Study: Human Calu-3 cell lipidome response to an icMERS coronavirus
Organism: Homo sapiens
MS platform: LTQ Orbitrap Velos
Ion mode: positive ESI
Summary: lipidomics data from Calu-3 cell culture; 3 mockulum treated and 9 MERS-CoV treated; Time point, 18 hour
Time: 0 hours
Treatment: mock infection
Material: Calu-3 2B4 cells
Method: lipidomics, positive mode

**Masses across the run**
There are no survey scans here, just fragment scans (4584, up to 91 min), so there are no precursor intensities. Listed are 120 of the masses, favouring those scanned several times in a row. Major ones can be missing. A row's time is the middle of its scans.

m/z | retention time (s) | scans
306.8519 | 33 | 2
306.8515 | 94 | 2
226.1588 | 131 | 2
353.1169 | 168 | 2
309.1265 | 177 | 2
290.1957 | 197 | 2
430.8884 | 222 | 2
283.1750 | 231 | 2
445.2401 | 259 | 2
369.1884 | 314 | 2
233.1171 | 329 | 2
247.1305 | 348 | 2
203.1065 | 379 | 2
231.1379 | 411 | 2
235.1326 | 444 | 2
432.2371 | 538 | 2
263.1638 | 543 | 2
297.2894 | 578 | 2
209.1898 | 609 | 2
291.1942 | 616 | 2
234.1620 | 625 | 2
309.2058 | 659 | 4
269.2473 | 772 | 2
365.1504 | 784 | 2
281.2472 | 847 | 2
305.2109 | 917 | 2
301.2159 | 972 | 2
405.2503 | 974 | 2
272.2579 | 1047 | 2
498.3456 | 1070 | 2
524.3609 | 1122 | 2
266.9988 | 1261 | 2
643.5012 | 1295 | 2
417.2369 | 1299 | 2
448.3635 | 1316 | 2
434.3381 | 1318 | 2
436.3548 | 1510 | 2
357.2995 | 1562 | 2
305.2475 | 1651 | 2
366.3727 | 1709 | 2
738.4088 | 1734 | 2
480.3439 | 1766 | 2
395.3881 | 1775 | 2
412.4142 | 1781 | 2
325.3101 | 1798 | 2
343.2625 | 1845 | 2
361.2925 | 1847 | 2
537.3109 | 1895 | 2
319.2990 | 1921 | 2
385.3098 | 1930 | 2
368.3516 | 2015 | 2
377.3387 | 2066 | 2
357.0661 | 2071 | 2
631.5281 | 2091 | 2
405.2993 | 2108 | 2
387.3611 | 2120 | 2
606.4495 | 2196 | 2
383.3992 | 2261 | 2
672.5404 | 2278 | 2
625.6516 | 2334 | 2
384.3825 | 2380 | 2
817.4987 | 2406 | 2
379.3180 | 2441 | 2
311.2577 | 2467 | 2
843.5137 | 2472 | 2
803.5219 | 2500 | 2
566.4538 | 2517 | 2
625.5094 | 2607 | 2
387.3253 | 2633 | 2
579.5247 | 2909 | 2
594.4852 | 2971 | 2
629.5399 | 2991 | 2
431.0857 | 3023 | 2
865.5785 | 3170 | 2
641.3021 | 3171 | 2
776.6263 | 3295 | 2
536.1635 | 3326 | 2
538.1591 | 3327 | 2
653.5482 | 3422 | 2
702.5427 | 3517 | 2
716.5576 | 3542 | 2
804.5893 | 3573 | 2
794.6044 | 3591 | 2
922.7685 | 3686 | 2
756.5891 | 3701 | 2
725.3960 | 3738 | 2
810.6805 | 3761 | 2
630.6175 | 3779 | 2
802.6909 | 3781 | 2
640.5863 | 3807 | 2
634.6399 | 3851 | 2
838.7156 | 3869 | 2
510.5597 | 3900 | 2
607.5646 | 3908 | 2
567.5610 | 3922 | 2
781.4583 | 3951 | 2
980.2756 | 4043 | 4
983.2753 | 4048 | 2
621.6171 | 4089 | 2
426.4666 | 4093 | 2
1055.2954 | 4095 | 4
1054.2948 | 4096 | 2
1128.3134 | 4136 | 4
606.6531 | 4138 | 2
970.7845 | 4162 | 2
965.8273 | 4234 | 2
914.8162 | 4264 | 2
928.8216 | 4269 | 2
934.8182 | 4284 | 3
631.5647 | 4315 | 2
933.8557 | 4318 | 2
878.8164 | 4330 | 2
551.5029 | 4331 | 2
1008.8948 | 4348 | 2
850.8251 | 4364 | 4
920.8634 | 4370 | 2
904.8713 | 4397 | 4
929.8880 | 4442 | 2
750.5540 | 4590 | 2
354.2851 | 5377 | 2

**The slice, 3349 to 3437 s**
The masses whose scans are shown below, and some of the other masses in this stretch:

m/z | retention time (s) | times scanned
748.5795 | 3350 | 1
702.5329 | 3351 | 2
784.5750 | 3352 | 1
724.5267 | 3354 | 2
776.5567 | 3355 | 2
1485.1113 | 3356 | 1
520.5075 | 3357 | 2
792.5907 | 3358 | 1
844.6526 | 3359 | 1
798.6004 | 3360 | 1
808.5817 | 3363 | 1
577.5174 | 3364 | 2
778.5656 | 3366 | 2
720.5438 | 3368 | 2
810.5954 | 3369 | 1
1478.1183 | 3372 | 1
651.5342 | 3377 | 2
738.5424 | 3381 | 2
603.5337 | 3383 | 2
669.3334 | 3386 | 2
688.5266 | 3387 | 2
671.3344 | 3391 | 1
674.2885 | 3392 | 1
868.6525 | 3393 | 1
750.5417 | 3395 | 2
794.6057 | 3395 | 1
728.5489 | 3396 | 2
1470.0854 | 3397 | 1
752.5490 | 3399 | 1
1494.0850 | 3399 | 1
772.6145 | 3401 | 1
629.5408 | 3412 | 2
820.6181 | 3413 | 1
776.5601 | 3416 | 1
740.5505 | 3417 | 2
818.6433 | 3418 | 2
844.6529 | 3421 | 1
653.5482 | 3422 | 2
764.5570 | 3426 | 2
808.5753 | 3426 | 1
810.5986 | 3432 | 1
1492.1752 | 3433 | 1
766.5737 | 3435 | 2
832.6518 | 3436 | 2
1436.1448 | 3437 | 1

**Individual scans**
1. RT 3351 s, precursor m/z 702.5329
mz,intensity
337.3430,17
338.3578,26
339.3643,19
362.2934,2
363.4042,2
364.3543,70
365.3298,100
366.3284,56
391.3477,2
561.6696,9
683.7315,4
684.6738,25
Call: Ion formula probably C39H75NO7P+. What was isolated is the M+2 isotope of that ion.

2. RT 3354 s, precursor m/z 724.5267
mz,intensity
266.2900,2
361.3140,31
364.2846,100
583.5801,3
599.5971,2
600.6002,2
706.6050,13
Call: Ion formula probably C41H75NO7P+. This scan alone may not settle the call.
Annotated peaks:
  364.2846 C22H38NO3+

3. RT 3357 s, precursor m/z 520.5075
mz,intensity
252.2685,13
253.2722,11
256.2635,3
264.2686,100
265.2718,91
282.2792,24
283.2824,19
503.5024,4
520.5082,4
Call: [M+H-H2O]+ of Cer 18:1;O2/16:0, C34H67NO3 (rule-based lipid annotation).
Annotated peaks:
  252.2685 C17H34N+
  264.2686 C18H34N+
  282.2792 C18H36NO+
  520.5082 C34H66NO2+ (precursor)

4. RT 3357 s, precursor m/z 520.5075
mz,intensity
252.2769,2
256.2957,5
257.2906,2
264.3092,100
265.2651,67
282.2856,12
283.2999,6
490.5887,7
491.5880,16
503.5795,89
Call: Ion formula C34H66NO2+; adduct and structure open. This scan alone may not settle the call. Much of the strong signal is not assigned to this ion.

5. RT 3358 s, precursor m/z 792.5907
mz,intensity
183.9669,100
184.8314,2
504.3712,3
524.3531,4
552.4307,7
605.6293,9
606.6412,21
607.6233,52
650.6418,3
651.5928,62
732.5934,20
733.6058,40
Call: Ion formula probably C46H83NO7P+. This scan alone may not settle the call. Much of the strong signal is not assigned to this ion.

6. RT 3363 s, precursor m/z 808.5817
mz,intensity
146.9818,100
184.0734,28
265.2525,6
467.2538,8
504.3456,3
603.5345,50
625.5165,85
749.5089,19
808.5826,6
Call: A weak lead: PC 36:2, C44H84NO8P, [M+Na]+. This scan alone may not settle the call.
Annotated peaks:
  146.9818 C2H5NaO4P+
  265.2525 C18H33O+
  467.2538 C23H41NaO6P+
  603.5345 C39H71O4+
  749.5089 C41H75NaO8P+ (C3H9N lost)
  808.5826 C44H84NNaO8P+ (precursor)

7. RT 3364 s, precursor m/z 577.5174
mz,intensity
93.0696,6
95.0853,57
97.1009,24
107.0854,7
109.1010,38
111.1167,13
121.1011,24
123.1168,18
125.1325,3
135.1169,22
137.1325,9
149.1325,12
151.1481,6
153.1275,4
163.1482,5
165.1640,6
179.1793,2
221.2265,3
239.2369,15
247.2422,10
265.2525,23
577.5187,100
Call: Ion formula C37H69O4+; adduct and structure open. Class: Glycerolipids.
Annotated peaks:
  93.0696 C7H9+
  95.0853 C7H11+
  97.1009 C7H13+
  107.0854 C8H11+
  109.1010 C8H13+
  111.1167 C8H15+
  121.1011 C9H13+
  123.1168 C9H15+
  125.1325 C9H17+
  135.1169 C10H15+
  137.1325 C10H17+
  149.1325 C11H17+
  151.1481 C11H19+
  153.1275 C10H17O+
  163.1482 C12H19+
  165.1640 C12H21+
  221.2265 C16H29+
  239.2369 C16H31O+
  247.2422 C18H31+
  265.2525 C18H33O+
  577.5187 C37H69O4+ (precursor)

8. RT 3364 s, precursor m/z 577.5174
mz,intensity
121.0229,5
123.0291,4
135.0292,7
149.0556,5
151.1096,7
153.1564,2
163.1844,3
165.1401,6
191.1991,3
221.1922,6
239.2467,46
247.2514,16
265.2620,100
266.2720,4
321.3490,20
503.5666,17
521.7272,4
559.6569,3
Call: Ion formula C37H69O4+; adduct and structure open. This scan alone may not settle the call. Much of the strong signal is not assigned to this ion.

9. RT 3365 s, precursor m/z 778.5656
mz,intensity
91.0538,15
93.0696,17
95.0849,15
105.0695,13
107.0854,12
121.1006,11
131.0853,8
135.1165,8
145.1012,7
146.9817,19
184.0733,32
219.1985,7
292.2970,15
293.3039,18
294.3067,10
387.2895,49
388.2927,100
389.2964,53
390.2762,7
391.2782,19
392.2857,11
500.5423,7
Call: Low-mass fragments fit 145.1012 C11H13+, 135.1165 C10H15+, 131.0853 C10H11+, 121.1006 C9H13+, 107.0854 C8H11+, 105.0695 C8H9+, 95.0849 C7H11+, 93.0696 C7H9+, 91.0538 C7H7+. Often a marker: 91.0538 (benzyl or tropylium); isomers are possible.

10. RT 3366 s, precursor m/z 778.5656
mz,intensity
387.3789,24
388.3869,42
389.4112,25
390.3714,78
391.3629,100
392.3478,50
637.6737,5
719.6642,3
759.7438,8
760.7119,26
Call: Ion formula probably C45H79NO7P+. What was isolated is the M+2 isotope of that ion.

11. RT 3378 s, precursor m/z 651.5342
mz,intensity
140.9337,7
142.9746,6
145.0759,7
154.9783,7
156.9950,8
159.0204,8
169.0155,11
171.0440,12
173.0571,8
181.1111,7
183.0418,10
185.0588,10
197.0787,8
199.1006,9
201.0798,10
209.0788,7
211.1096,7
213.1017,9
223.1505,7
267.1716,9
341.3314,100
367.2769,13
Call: Ion formula C43H71O4+; adduct and structure open. This scan alone may not settle the call. Much of the strong signal is not assigned to this ion.

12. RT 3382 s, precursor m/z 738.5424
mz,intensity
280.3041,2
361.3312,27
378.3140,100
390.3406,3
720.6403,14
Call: Ion formula C42H77NO7P+; adduct and structure open. Class: Glycerophospholipids. This scan alone may not settle the call.
Annotated peaks:
  361.3312 C21H45O4+

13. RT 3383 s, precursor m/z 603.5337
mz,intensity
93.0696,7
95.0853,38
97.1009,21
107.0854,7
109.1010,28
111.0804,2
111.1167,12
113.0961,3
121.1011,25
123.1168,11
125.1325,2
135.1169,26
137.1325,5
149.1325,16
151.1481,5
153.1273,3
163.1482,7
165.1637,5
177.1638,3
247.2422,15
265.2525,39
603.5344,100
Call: Ion C39H71O4+, likely [M+H-H2O]+ of C39H72O5; structure open. Class: Glycerolipids.
Annotated peaks:
  93.0696 C7H9+
  95.0853 C7H11+
  97.1009 C7H13+
  107.0854 C8H11+
  109.1010 C8H13+
  111.0804 C7H11O+
  111.1167 C8H15+
  113.0961 C7H13O+
  121.1011 C9H13+
  123.1168 C9H15+
  125.1325 C9H17+
  135.1169 C10H15+
  137.1325 C10H17+
  149.1325 C11H17+
  151.1481 C11H19+
  153.1273 C10H17O+
  163.1482 C12H19+
  165.1637 C12H21+
  177.1638 C13H21+
  247.2422 C18H31+
  265.2525 C18H33O+
  603.5344 C39H71O4+ (precursor)

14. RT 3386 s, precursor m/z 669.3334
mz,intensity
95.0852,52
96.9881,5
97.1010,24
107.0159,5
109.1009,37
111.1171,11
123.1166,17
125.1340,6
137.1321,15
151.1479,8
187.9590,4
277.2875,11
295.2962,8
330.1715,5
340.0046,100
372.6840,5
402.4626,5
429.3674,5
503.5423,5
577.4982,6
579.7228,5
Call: Low-mass fragments fit 151.1479 C11H19+, 137.1321 C10H17+, 123.1166 C9H15+, 111.1171 C8H15+, 109.1009 C8H13+, 97.1010 C7H13+, 95.0852 C7H11+.

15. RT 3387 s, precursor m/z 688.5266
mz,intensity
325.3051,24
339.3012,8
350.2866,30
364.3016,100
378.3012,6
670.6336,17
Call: Ion formula C38H75NO7P+; adduct and structure open. This scan alone may not settle the call.

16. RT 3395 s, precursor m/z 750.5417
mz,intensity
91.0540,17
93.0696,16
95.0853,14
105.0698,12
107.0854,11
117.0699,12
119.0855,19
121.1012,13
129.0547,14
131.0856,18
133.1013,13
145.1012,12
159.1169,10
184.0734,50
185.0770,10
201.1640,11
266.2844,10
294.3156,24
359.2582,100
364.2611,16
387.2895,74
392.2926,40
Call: Ion formula C43H77NO7P+; adduct and structure open. Class: Glycerophospholipids.
Annotated peaks:
  91.0540 C7H7+
  93.0696 C7H9+
  95.0853 C7H11+
  105.0698 C8H9+
  107.0854 C8H11+
  117.0699 C9H9+
  119.0855 C9H11+
  121.1012 C9H13+
  129.0547 C6H9O3+
  131.0856 C10H11+
  133.1013 C10H13+
  145.1012 C11H13+
  159.1169 C12H15+
  184.0734 C5H15NO4P+
  201.1640 C15H21+
  266.2844 C18H36N+
  294.3156 C20H40N+
  359.2582 C23H35O3+
  364.2611 C18H39NO4P+
  387.2895 C25H39O3+
  392.2926 C20H43NO4P+

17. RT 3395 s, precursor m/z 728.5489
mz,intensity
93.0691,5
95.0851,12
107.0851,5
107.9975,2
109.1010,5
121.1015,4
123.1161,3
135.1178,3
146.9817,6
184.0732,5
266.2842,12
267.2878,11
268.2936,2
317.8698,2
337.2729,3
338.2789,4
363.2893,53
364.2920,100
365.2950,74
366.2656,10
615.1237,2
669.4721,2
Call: Low-mass fragments fit 109.1010 C8H13+, 95.0851 C7H11+.

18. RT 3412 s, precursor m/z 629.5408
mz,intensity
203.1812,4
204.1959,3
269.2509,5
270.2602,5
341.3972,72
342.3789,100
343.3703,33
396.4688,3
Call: Ion formula probably C41H71O4+. What was isolated is the M+2 isotope of that ion.

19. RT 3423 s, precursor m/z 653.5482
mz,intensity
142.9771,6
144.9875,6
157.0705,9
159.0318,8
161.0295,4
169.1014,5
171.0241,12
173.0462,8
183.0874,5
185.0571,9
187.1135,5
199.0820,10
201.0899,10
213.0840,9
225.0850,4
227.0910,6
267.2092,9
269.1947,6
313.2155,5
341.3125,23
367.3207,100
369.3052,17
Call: Ion formula C43H73O4+; adduct and structure open. Class: Glycerolipids. This scan alone may not settle the call.
Annotated peaks:
  169.1014 C13H13+
  201.0899 C13H13O2+
  313.2155 C21H29O2+
  367.3207 C23H43O3+

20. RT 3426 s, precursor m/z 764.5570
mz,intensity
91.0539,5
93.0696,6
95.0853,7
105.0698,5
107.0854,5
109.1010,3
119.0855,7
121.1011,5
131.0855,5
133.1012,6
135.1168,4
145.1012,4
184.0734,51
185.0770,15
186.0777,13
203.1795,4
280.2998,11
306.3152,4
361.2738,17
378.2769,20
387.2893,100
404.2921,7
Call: Level 3: PC O-36:6 | C44H78NO7P | [M+H]+.
Annotated peaks:
  91.0539 C7H7+
  93.0696 C7H9+
  95.0853 C7H11+
  105.0698 C8H9+
  107.0854 C8H11+
  119.0855 C9H11+
  121.1011 C9H13+
  131.0855 C10H11+
  133.1012 C10H13+
  184.0734 C5H15NO4P+
  280.2998 C19H38N+
  361.2738 C23H37O3+
  378.2769 C19H41NO4P+
  387.2893 C25H39O3+
  404.2921 C21H43NO4P+

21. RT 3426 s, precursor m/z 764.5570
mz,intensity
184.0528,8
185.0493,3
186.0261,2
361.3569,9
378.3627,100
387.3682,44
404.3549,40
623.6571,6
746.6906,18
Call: Ion formula probably C44H79NO7P+. This scan alone may not settle the call. Much of the strong signal is not assigned to this ion.

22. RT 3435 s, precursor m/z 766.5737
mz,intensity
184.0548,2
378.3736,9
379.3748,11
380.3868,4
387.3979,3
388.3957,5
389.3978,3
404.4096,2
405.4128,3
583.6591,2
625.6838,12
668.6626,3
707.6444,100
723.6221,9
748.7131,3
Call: Ion formula probably C44H81NO7P+. Much of the strong signal is not assigned to this ion.

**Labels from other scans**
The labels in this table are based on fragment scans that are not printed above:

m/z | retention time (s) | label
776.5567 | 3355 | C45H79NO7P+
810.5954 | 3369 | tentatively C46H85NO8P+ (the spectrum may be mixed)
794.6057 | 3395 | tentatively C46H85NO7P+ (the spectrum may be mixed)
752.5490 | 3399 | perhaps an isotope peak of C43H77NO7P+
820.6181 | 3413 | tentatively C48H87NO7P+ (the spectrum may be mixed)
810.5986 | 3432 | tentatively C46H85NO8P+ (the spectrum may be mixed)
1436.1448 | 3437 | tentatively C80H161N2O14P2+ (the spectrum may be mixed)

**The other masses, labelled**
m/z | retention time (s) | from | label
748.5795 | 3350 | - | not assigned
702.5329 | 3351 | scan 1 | perhaps an isotope peak of C39H75NO7P+
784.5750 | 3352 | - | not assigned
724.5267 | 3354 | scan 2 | tentatively C41H75NO7P+
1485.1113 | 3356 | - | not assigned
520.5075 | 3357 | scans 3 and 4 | Cer 18:1;O2/16:0, C34H67NO3 [M+H-H2O]+
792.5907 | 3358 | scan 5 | tentatively C46H83NO7P+ (the spectrum may be mixed)
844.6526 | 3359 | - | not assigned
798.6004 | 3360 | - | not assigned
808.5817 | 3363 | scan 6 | tentatively PC 36:2, C44H84NO8P [M+Na]+
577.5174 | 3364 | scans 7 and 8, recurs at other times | C37H69O4+ (perhaps background, or a peak's tail)
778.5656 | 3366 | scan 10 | perhaps an isotope peak of C45H79NO7P+
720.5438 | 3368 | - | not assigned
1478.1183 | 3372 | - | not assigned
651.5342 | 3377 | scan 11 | probably C43H71O4+ (the spectrum may be mixed)
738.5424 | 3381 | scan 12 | probably C42H77NO7P+
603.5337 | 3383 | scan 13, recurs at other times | probably C39H72O5 [M+H-H2O]+ (perhaps background, or a peak's tail)
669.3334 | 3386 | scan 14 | not assigned
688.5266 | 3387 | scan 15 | probably C38H75NO7P+
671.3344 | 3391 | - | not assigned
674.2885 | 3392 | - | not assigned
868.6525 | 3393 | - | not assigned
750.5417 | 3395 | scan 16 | C43H77NO7P+
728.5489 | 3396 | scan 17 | not assigned
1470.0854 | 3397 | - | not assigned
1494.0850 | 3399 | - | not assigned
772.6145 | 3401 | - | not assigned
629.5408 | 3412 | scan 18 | perhaps an isotope peak of C41H71O4+
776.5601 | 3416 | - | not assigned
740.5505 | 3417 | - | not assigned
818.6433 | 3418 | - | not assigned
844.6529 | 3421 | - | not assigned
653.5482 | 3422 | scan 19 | probably C43H73O4+
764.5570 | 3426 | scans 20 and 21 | PC O-36:6, C44H78NO7P [M+H]+
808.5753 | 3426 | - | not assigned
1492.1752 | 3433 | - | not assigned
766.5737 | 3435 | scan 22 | tentatively C44H81NO7P+ (the spectrum may be mixed)
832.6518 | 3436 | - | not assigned